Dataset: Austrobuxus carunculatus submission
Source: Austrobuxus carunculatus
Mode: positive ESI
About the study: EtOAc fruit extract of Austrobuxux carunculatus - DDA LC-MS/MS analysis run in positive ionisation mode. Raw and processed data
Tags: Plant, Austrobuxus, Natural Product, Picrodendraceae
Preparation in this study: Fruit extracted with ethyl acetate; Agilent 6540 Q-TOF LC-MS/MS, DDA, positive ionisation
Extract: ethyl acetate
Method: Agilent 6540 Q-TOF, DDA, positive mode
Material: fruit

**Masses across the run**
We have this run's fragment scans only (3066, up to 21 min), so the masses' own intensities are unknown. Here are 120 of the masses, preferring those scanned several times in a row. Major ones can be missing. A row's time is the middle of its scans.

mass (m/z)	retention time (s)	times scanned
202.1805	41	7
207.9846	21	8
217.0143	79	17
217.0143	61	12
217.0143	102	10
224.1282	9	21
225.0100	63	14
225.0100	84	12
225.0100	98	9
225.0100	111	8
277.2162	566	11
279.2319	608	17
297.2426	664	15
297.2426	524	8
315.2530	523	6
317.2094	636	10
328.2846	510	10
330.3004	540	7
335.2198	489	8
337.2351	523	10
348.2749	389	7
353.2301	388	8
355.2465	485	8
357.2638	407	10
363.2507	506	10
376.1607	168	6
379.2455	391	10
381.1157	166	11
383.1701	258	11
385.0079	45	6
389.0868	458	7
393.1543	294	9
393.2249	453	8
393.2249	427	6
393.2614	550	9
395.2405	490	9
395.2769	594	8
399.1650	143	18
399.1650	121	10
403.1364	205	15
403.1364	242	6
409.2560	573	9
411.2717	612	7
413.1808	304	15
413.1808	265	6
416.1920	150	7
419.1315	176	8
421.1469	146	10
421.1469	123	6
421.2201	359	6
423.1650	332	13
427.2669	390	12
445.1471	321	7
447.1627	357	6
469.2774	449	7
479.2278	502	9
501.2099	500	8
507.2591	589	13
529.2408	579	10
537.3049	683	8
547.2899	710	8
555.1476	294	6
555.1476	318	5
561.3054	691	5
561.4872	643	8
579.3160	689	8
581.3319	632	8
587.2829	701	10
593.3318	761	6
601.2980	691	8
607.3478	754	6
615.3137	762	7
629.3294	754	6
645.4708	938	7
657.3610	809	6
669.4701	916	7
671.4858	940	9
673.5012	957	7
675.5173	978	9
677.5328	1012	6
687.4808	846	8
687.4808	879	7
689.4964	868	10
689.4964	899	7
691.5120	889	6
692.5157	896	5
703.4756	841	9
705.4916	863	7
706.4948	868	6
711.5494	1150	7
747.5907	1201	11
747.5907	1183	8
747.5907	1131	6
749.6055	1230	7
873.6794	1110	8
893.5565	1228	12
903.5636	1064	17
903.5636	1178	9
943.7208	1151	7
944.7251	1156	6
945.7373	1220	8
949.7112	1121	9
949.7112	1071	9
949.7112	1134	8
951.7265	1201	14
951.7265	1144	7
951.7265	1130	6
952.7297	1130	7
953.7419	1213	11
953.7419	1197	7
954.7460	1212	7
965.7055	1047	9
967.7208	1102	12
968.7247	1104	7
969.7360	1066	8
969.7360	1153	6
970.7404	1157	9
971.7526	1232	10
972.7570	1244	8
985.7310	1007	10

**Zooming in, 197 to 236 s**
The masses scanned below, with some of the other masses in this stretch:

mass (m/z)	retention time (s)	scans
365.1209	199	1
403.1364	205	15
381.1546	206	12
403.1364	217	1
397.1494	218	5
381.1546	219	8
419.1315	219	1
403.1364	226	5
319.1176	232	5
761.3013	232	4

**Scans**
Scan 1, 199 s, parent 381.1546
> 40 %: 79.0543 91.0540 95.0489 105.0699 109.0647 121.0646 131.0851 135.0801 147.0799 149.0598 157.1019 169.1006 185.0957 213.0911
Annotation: C19H25O8+; most likely C19H24O8 as [M+H]+. No structure assigned. Estimated probability 0.94.
Candidates for C19H24O8 [M+H]+, with the chance of each:
- Pretoxin, C=C(C)C1C2OC(=O)C1C1(O)C3OC3C3(CC(C(C)O)C(=O)O3)C1(C)C2O 0.24
- none of these 0.76
Peak assignments:
- 79.0543 C6H7+
- 91.0540 C7H7+
- 95.0489 C6H7O+
- 105.0699 C8H9+
- 109.0647 C7H9O+
- 121.0646 C8H9O+
- 131.0851 C10H11+
- 135.0801 C9H11O+
- 147.0799 C10H11O+
- 149.0598 C9H9O2+
- 157.1019 C12H13+
- 169.1006 C13H13+
- 185.0957 C13H13O+
- 213.0911 C14H13O2+

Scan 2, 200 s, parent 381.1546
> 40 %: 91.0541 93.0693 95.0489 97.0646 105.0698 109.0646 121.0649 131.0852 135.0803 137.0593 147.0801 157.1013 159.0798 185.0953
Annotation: C19H25O8+; most likely C19H24O8 as [M+H]+. No structure assigned. Estimated probability 0.95.
Candidates for C19H24O8 [M+H]+, with the chance of each:
- Pretoxin, C=C(C)C1C2OC(=O)C1C1(O)C3OC3C3(CC(C(C)O)C(=O)O3)C1(C)C2O 0.24
- none of these 0.76
Peak assignments:
- 91.0541 C7H7+
- 93.0693 C7H9+
- 95.0489 C6H7O+
- 97.0646 C6H9O+
- 105.0698 C8H9+
- 109.0646 C7H9O+
- 121.0649 C8H9O+
- 131.0852 C10H11+
- 135.0803 C9H11O+
- 137.0593 C8H9O2+
- 147.0801 C10H11O+
- 157.1013 C12H13+
- 159.0798 C11H11O+
- 185.0953 C13H13O+

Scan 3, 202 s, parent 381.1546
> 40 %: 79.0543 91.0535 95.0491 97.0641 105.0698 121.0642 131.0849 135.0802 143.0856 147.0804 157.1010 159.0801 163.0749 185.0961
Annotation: C19H25O8+; most likely C19H24O8 as [M+H]+. No structure assigned. Estimated probability 0.95.
Candidates for C19H24O8 [M+H]+, with the chance of each:
- Pretoxin, C=C(C)C1C2OC(=O)C1C1(O)C3OC3C3(CC(C(C)O)C(=O)O3)C1(C)C2O 0.24
- none of these 0.76
Peak assignments:
- 79.0543 C6H7+
- 91.0535 C7H7+
- 95.0491 C6H7O+
- 97.0641 C6H9O+
- 105.0698 C8H9+
- 121.0642 C8H9O+
- 131.0849 C10H11+
- 135.0802 C9H11O+
- 143.0856 C11H11+
- 147.0804 C10H11O+
- 157.1010 C12H13+
- 159.0801 C11H11O+
- 163.0749 C10H11O2+
- 185.0961 C13H13O+

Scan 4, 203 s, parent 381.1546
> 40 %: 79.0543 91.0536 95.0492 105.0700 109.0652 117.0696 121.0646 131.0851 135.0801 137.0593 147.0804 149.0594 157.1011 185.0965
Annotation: C19H25O8+; most likely C19H24O8 as [M+H]+. No structure assigned. Estimated probability 0.95.
Candidates for C19H24O8 [M+H]+, with the chance of each:
- Pretoxin, C=C(C)C1C2OC(=O)C1C1(O)C3OC3C3(CC(C(C)O)C(=O)O3)C1(C)C2O 0.24
- none of these 0.76
Peak assignments:
- 79.0543 C6H7+
- 91.0536 C7H7+
- 95.0492 C6H7O+
- 105.0700 C8H9+
- 109.0652 C7H9O+
- 117.0696 C9H9+
- 121.0646 C8H9O+
- 131.0851 C10H11+
- 135.0801 C9H11O+
- 137.0593 C8H9O2+
- 147.0804 C10H11O+
- 149.0594 C9H9O2+
- 157.1011 C12H13+
- 185.0965 C13H13O+

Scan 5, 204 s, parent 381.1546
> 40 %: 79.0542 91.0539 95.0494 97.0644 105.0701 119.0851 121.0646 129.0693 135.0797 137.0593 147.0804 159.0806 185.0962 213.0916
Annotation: C19H25O8+; most likely C19H24O8 as [M+H]+. No structure assigned. Estimated probability 0.95.
Candidates for C19H24O8 [M+H]+, with the chance of each:
- Pretoxin, C=C(C)C1C2OC(=O)C1C1(O)C3OC3C3(CC(C(C)O)C(=O)O3)C1(C)C2O 0.24
- none of these 0.76
Peak assignments:
- 79.0542 C6H7+
- 91.0539 C7H7+
- 95.0494 C6H7O+
- 97.0644 C6H9O+
- 105.0701 C8H9+
- 119.0851 C9H11+
- 121.0646 C8H9O+
- 129.0693 C10H9+
- 135.0797 C9H11O+
- 137.0593 C8H9O2+
- 147.0804 C10H11O+
- 159.0806 C11H11O+
- 185.0962 C13H13O+
- 213.0916 C14H13O2+

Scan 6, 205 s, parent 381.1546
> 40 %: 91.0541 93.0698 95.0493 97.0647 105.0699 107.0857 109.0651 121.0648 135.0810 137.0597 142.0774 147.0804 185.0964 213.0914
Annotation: C19H25O8+; most likely C19H24O8 as [M+H]+. No structure assigned. Estimated probability 0.95.
Candidates for C19H24O8 [M+H]+, with the chance of each:
- Pretoxin, C=C(C)C1C2OC(=O)C1C1(O)C3OC3C3(CC(C(C)O)C(=O)O3)C1(C)C2O 0.24
- none of these 0.76
Peak assignments:
- 91.0541 C7H7+
- 93.0698 C7H9+
- 95.0493 C6H7O+
- 97.0647 C6H9O+
- 105.0699 C8H9+
- 107.0857 C8H11+
- 109.0651 C7H9O+
- 121.0648 C8H9O+
- 135.0810 C9H11O+
- 137.0597 C8H9O2+
- 142.0774 C11H10+•
- 147.0804 C10H11O+
- 185.0964 C13H13O+
- 213.0914 C14H13O2+

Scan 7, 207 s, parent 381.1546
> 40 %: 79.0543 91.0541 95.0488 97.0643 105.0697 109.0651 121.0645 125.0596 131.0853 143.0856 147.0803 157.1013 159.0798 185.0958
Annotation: C19H25O8+; most likely C19H24O8 as [M+H]+. No structure assigned. Estimated probability 0.96.
Candidates for C19H24O8 [M+H]+, with the chance of each:
- Pretoxin, C=C(C)C1C2OC(=O)C1C1(O)C3OC3C3(CC(C(C)O)C(=O)O3)C1(C)C2O 0.25
- none of these 0.75
Peak assignments:
- 79.0543 C6H7+
- 91.0541 C7H7+
- 95.0488 C6H7O+
- 97.0643 C6H9O+
- 105.0697 C8H9+
- 109.0651 C7H9O+
- 121.0645 C8H9O+
- 125.0596 C7H9O2+
- 131.0853 C10H11+
- 143.0856 C11H11+
- 147.0803 C10H11O+
- 157.1013 C12H13+
- 159.0798 C11H11O+
- 185.0958 C13H13O+

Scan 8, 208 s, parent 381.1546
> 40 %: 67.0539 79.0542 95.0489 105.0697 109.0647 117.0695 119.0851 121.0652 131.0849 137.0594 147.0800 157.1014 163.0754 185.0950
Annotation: C19H25O8+; most likely C19H24O8 as [M+H]+. No structure assigned. Estimated probability 0.94.
Candidates for C19H24O8 [M+H]+, with the chance of each:
- Pretoxin, C=C(C)C1C2OC(=O)C1C1(O)C3OC3C3(CC(C(C)O)C(=O)O3)C1(C)C2O 0.24
- none of these 0.76
Peak assignments:
- 67.0539 C5H7+
- 79.0542 C6H7+
- 95.0489 C6H7O+
- 105.0697 C8H9+
- 109.0647 C7H9O+
- 117.0695 C9H9+
- 119.0851 C9H11+
- 121.0652 C8H9O+
- 131.0849 C10H11+
- 137.0594 C8H9O2+
- 147.0800 C10H11O+
- 157.1014 C12H13+
- 163.0754 C10H11O2+
- 185.0950 C13H13O+

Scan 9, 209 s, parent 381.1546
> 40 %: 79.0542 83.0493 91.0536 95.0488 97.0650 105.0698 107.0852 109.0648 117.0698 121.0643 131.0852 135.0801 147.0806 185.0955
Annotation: C19H25O8+; most likely C19H24O8 as [M+H]+. No structure assigned. Estimated probability 0.95.
Candidates for C19H24O8 [M+H]+, with the chance of each:
- Pretoxin, C=C(C)C1C2OC(=O)C1C1(O)C3OC3C3(CC(C(C)O)C(=O)O3)C1(C)C2O 0.24
- none of these 0.76
Peak assignments:
- 79.0542 C6H7+
- 83.0493 C5H7O+
- 91.0536 C7H7+
- 95.0488 C6H7O+
- 97.0650 C6H9O+
- 105.0698 C8H9+
- 107.0852 C8H11+
- 109.0648 C7H9O+
- 117.0698 C9H9+
- 121.0643 C8H9O+
- 131.0852 C10H11+
- 135.0801 C9H11O+
- 147.0806 C10H11O+
- 185.0955 C13H13O+

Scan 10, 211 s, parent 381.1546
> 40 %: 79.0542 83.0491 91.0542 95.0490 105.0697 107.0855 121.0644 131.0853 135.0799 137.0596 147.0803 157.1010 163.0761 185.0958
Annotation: C19H25O8+; most likely C19H24O8 as [M+H]+. No structure assigned. Estimated probability 0.95.
Candidates for C19H24O8 [M+H]+, with the chance of each:
- Pretoxin, C=C(C)C1C2OC(=O)C1C1(O)C3OC3C3(CC(C(C)O)C(=O)O3)C1(C)C2O 0.24
- none of these 0.76
Peak assignments:
- 79.0542 C6H7+
- 83.0491 C5H7O+
- 91.0542 C7H7+
- 95.0490 C6H7O+
- 105.0697 C8H9+
- 107.0855 C8H11+
- 121.0644 C8H9O+
- 131.0853 C10H11+
- 135.0799 C9H11O+
- 137.0596 C8H9O2+
- 147.0803 C10H11O+
- 157.1010 C12H13+
- 163.0761 C10H11O2+
- 185.0958 C13H13O+

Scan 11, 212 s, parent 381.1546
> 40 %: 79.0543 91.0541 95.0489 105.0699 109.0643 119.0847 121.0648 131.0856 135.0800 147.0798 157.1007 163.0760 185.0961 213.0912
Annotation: C19H25O8+; most likely C19H24O8 as [M+H]+. No structure assigned. Estimated probability 0.95.
Candidates for C19H24O8 [M+H]+, with the chance of each:
- Pretoxin, C=C(C)C1C2OC(=O)C1C1(O)C3OC3C3(CC(C(C)O)C(=O)O3)C1(C)C2O 0.24
- none of these 0.76
Peak assignments:
- 79.0543 C6H7+
- 91.0541 C7H7+
- 95.0489 C6H7O+
- 105.0699 C8H9+
- 109.0643 C7H9O+
- 119.0847 C9H11+
- 121.0648 C8H9O+
- 131.0856 C10H11+
- 135.0800 C9H11O+
- 147.0798 C10H11O+
- 157.1007 C12H13+
- 163.0760 C10H11O2+
- 185.0961 C13H13O+
- 213.0912 C14H13O2+

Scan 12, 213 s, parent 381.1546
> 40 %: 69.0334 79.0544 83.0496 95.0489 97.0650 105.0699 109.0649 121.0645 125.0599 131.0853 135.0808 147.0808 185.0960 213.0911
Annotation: C19H25O8+; most likely C19H24O8 as [M+H]+. No structure assigned. Estimated probability 0.95.
Candidates for C19H24O8 [M+H]+, with the chance of each:
- Pretoxin, C=C(C)C1C2OC(=O)C1C1(O)C3OC3C3(CC(C(C)O)C(=O)O3)C1(C)C2O 0.24
- none of these 0.76
Peak assignments:
- 69.0334 C4H5O+
- 79.0544 C6H7+
- 83.0496 C5H7O+
- 95.0489 C6H7O+
- 97.0650 C6H9O+
- 105.0699 C8H9+
- 109.0649 C7H9O+
- 121.0645 C8H9O+
- 125.0599 C7H9O2+
- 131.0853 C10H11+
- 135.0808 C9H11O+
- 147.0808 C10H11O+
- 185.0960 C13H13O+
- 213.0911 C14H13O2+

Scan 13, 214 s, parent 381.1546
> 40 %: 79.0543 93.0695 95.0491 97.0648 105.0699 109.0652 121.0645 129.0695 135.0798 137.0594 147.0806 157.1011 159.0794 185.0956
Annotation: C19H25O8+; most likely C19H24O8 as [M+H]+. No structure assigned. Estimated probability 0.94.
Candidates for C19H24O8 [M+H]+, with the chance of each:
- Pretoxin, C=C(C)C1C2OC(=O)C1C1(O)C3OC3C3(CC(C(C)O)C(=O)O3)C1(C)C2O 0.24
- none of these 0.76
Peak assignments:
- 79.0543 C6H7+
- 93.0695 C7H9+
- 95.0491 C6H7O+
- 97.0648 C6H9O+
- 105.0699 C8H9+
- 109.0652 C7H9O+
- 121.0645 C8H9O+
- 129.0695 C10H9+
- 135.0798 C9H11O+
- 137.0594 C8H9O2+
- 147.0806 C10H11O+
- 157.1011 C12H13+
- 159.0794 C11H11O+
- 185.0956 C13H13O+

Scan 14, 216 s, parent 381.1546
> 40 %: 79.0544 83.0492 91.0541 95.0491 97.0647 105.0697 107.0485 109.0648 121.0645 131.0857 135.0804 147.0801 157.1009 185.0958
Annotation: C19H25O8+; most likely C19H24O8 as [M+H]+. No structure assigned. Estimated probability 0.94.
Candidates for C19H24O8 [M+H]+, with the chance of each:
- Pretoxin, C=C(C)C1C2OC(=O)C1C1(O)C3OC3C3(CC(C(C)O)C(=O)O3)C1(C)C2O 0.24
- none of these 0.76
Peak assignments:
- 79.0544 C6H7+
- 83.0492 C5H7O+
- 91.0541 C7H7+
- 95.0491 C6H7O+
- 97.0647 C6H9O+
- 105.0697 C8H9+
- 107.0485 C7H7O+
- 109.0648 C7H9O+
- 121.0645 C8H9O+
- 131.0857 C10H11+
- 135.0804 C9H11O+
- 147.0801 C10H11O+
- 157.1009 C12H13+
- 185.0958 C13H13O+

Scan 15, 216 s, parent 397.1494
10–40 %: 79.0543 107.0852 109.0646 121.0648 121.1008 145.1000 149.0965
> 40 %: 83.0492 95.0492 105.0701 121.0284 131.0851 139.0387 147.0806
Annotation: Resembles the [M+H]+ spectrum of Pretoxin (C=C(C)C1C2OC(=O)C1C1(O)C3OC3C3(CC(C(C)O)C(=O)O3)C1(C)C2O, m/z 381.1544); the precursor differs by +O. (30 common, 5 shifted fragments) Likely C19H24O9, observed as [M+H]+. The link is tentative.
Peak assignments:
- 79.0543 C6H7+
- 83.0492 C5H7O+
- 95.0492 C6H7O+
- 105.0701 C8H9+
- 107.0852 C8H11+
- 109.0646 C7H9O+
- 121.0648 C8H9O+
- 131.0851 C10H11+
- 139.0387 C7H7O3+
- 147.0806 C10H11O+
- 149.0965 C10H13O+

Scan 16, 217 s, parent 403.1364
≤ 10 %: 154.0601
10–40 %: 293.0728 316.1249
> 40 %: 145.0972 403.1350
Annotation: Best ion formula, uncertain: C19H24NaO8+. A better scan would help confirm this.

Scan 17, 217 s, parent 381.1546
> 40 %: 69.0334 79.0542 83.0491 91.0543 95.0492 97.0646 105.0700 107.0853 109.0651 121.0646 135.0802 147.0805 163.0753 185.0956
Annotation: C19H25O8+; most likely C19H24O8 as [M+H]+. No structure assigned. Estimated probability 0.96.
Candidates for C19H24O8 [M+H]+, with the chance of each:
- Pretoxin, C=C(C)C1C2OC(=O)C1C1(O)C3OC3C3(CC(C(C)O)C(=O)O3)C1(C)C2O 0.24
- none of these 0.76
Peak assignments:
- 69.0334 C4H5O+
- 79.0542 C6H7+
- 83.0491 C5H7O+
- 91.0543 C7H7+
- 95.0492 C6H7O+
- 97.0646 C6H9O+
- 105.0700 C8H9+
- 107.0853 C8H11+
- 109.0651 C7H9O+
- 121.0646 C8H9O+
- 135.0802 C9H11O+
- 147.0805 C10H11O+
- 163.0753 C10H11O2+
- 185.0956 C13H13O+

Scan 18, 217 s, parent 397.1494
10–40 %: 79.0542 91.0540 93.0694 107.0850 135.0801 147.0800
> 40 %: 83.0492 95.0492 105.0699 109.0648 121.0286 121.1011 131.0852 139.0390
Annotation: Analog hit: Pretoxin | C=C(C)C1C2OC(=O)C1C1(O)C3OC3C3(CC(C(C)O)C(=O)O3)C1(C)C2O | [M+H]+ | delta +15.9949 | +O. 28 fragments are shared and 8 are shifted. Formula C19H24O9, [M+H]+. The scaffold is a hypothesis.
Peak assignments:
- 79.0542 C6H7+
- 83.0492 C5H7O+
- 91.0540 C7H7+
- 93.0694 C7H9+
- 95.0492 C6H7O+
- 105.0699 C8H9+
- 107.0850 C8H11+
- 109.0648 C7H9O+
- 131.0852 C10H11+
- 135.0801 C9H11O+
- 139.0390 C7H7O3+
- 147.0800 C10H11O+

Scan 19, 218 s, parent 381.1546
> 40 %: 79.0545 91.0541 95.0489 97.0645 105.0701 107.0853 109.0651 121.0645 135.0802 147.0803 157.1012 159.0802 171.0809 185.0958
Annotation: C19H25O8+; most likely C19H24O8 as [M+H]+. No structure assigned. Estimated probability 0.95.
Candidates for C19H24O8 [M+H]+, with the chance of each:
- Pretoxin, C=C(C)C1C2OC(=O)C1C1(O)C3OC3C3(CC(C(C)O)C(=O)O3)C1(C)C2O 0.24
- none of these 0.76
Peak assignments:
- 79.0545 C6H7+
- 91.0541 C7H7+
- 95.0489 C6H7O+
- 97.0645 C6H9O+
- 105.0701 C8H9+
- 107.0853 C8H11+
- 109.0651 C7H9O+
- 121.0645 C8H9O+
- 135.0802 C9H11O+
- 147.0803 C10H11O+
- 157.1012 C12H13+
- 159.0802 C11H11O+
- 171.0809 C12H11O+
- 185.0958 C13H13O+

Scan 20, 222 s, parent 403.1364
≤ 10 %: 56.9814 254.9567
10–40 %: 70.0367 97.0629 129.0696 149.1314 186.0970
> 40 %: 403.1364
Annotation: C19H24NaO8+; most likely C19H24O8 as [M+Na]+. No structure assigned. Another ion of the same compound would help confirm this. Estimated probability 0.89.
Peak assignments:
- 97.0629 C4H10NaO+
- 129.0696 C10H9+
- 149.1314 C11H17+
- 403.1364 C19H24NaO8+ (precursor)

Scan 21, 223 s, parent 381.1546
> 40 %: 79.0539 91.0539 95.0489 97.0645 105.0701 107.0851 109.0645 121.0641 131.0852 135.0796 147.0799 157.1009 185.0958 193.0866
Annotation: C19H25O8+; most likely C19H24O8 as [M+H]+. No structure assigned. Estimated probability 0.96.
Candidates for C19H24O8 [M+H]+, with the chance of each:
- Pretoxin, C=C(C)C1C2OC(=O)C1C1(O)C3OC3C3(CC(C(C)O)C(=O)O3)C1(C)C2O 0.24
- none of these 0.76
Peak assignments:
- 79.0539 C6H7+
- 91.0539 C7H7+
- 95.0489 C6H7O+
- 97.0645 C6H9O+
- 105.0701 C8H9+
- 107.0851 C8H11+
- 109.0645 C7H9O+
- 121.0641 C8H9O+
- 131.0852 C10H11+
- 135.0796 C9H11O+
- 147.0799 C10H11O+
- 157.1009 C12H13+
- 185.0958 C13H13O+
- 193.0866 C11H13O3+

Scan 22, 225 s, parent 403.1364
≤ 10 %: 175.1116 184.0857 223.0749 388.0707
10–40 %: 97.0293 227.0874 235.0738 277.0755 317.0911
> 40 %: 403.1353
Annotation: Best ion formula, uncertain: C19H24NaO8+. A better scan would help confirm this.

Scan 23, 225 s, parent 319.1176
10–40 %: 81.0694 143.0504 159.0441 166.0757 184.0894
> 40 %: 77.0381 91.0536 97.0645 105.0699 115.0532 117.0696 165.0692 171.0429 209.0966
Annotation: C17H19O6+; most likely C17H18O6 as [M+H]+. No structure assigned. Estimated probability 0.79.
Peak assignments:
- 77.0381 C6H5+
- 81.0694 C6H9+
- 91.0536 C7H7+
- 97.0645 C6H9O+
- 105.0699 C8H9+
- 115.0532 C9H7+
- 117.0696 C9H9+
- 159.0441 C10H7O2+
- 165.0692 C13H9+
- 171.0429 C11H7O2+
- 209.0966 C15H13O+

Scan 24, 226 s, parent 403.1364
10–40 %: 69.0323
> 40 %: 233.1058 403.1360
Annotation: Best ion formula, uncertain: C19H24NaO8+. A better scan would help confirm this.

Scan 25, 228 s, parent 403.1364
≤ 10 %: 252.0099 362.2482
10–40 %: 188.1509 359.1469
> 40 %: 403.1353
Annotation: The ion is C19H24NaO8+.

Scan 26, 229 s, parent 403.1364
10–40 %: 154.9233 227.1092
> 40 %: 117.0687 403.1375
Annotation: C19H24NaO8+; most likely C19H24O8 as [M+Na]+. No structure assigned. Another ion of the same compound would help confirm this. Estimated probability 0.89.
Peak assignments:
- 117.0687 C9H9+
- 403.1375 C19H24NaO8+ (precursor)

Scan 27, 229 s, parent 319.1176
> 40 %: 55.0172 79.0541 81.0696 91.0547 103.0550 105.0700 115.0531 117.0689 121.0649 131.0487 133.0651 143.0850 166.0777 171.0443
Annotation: C17H19O6+; most likely C17H18O6 as [M+H]+. No structure assigned. Estimated probability 0.86.
Peak assignments:
- 55.0172 C3H3O+
- 79.0541 C6H7+
- 81.0696 C6H9+
- 91.0547 C7H7+
- 103.0550 C8H7+
- 105.0700 C8H9+
- 117.0689 C9H9+
- 121.0649 C8H9O+
- 131.0487 C9H7O+
- 133.0651 C9H9O+
- 143.0850 C11H11+
- 166.0777 C13H10+•
- 171.0443 C11H7O2+

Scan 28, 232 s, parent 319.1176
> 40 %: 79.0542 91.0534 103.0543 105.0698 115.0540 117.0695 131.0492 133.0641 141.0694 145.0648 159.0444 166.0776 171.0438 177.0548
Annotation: The ion is C17H19O6+. Estimated probability 1.00.
Peak assignments:
- 79.0542 C6H7+
- 91.0534 C7H7+
- 103.0543 C8H7+
- 105.0698 C8H9+
- 115.0540 C9H7+
- 117.0695 C9H9+
- 131.0492 C9H7O+
- 133.0641 C9H9O+
- 141.0694 C11H9+
- 145.0648 C10H9O+
- 159.0444 C10H7O2+
- 166.0776 C13H10+•
- 171.0438 C11H7O2+
- 177.0548 C10H9O3+

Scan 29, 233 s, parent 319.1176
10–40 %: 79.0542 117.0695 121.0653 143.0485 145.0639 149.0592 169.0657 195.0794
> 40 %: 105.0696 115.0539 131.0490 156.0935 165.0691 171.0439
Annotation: C17H19O6+; most likely C17H18O6 as [M+H]+. No structure assigned. Estimated probability 0.94.
Candidates for C17H18O6 [M+H]+, with the chance of each:
- CCC=CC1=C2CCC3=C(C(=O)OC3=O)C(CC)C2(O)OC1=O 0.06
- CC(C)C1CC2C3C(=O)OC(=O)C3C1C1C3C(=O)OC(=O)C3C21 0.05
- C#CC#CC#CC(O)C1OC(=O)OC1CCCCCCC(=O)O 0.04
- none of these 0.85
Peak assignments:
- 79.0542 C6H7+
- 105.0696 C8H9+
- 115.0539 C9H7+
- 117.0695 C9H9+
- 121.0653 C8H9O+
- 131.0490 C9H7O+
- 143.0485 C10H7O+
- 145.0639 C10H9O+
- 149.0592 C9H9O2+
- 156.0935 C12H12+•
- 165.0691 C13H9+
- 171.0439 C11H7O2+
- 195.0794 C14H11O+

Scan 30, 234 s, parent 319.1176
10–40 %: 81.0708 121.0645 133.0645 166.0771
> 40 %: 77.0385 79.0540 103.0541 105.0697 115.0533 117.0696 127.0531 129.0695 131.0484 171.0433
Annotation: C17H19O6+; most likely C17H18O6 as [M+H]+. No structure assigned. Estimated probability 0.74.
Peak assignments:
- 77.0385 C6H5+
- 79.0540 C6H7+
- 103.0541 C8H7+
- 105.0697 C8H9+
- 115.0533 C9H7+
- 117.0696 C9H9+
- 121.0645 C8H9O+
- 127.0531 C10H7+
- 129.0695 C10H9+
- 131.0484 C9H7O+
- 133.0645 C9H9O+
- 166.0771 C13H10+•
- 171.0433 C11H7O2+

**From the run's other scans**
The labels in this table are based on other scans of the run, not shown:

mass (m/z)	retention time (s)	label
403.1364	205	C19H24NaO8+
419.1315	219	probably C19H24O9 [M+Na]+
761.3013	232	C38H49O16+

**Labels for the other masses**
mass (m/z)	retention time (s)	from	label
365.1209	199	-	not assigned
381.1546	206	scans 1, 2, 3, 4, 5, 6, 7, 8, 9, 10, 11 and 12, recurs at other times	probably C19H24O8 [M+H]+ (perhaps background, or a peak's tail)
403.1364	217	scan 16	tentatively C19H24NaO8+
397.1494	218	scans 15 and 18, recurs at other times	probably C19H24O9 [M+H]+ (perhaps background, or a peak's tail)
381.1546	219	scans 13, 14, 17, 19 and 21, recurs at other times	probably C19H24O8 [M+H]+ (perhaps background, or a peak's tail)
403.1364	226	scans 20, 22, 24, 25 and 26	probably C19H24O8 [M+Na]+
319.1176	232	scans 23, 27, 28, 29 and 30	probably C17H18O6 [M+H]+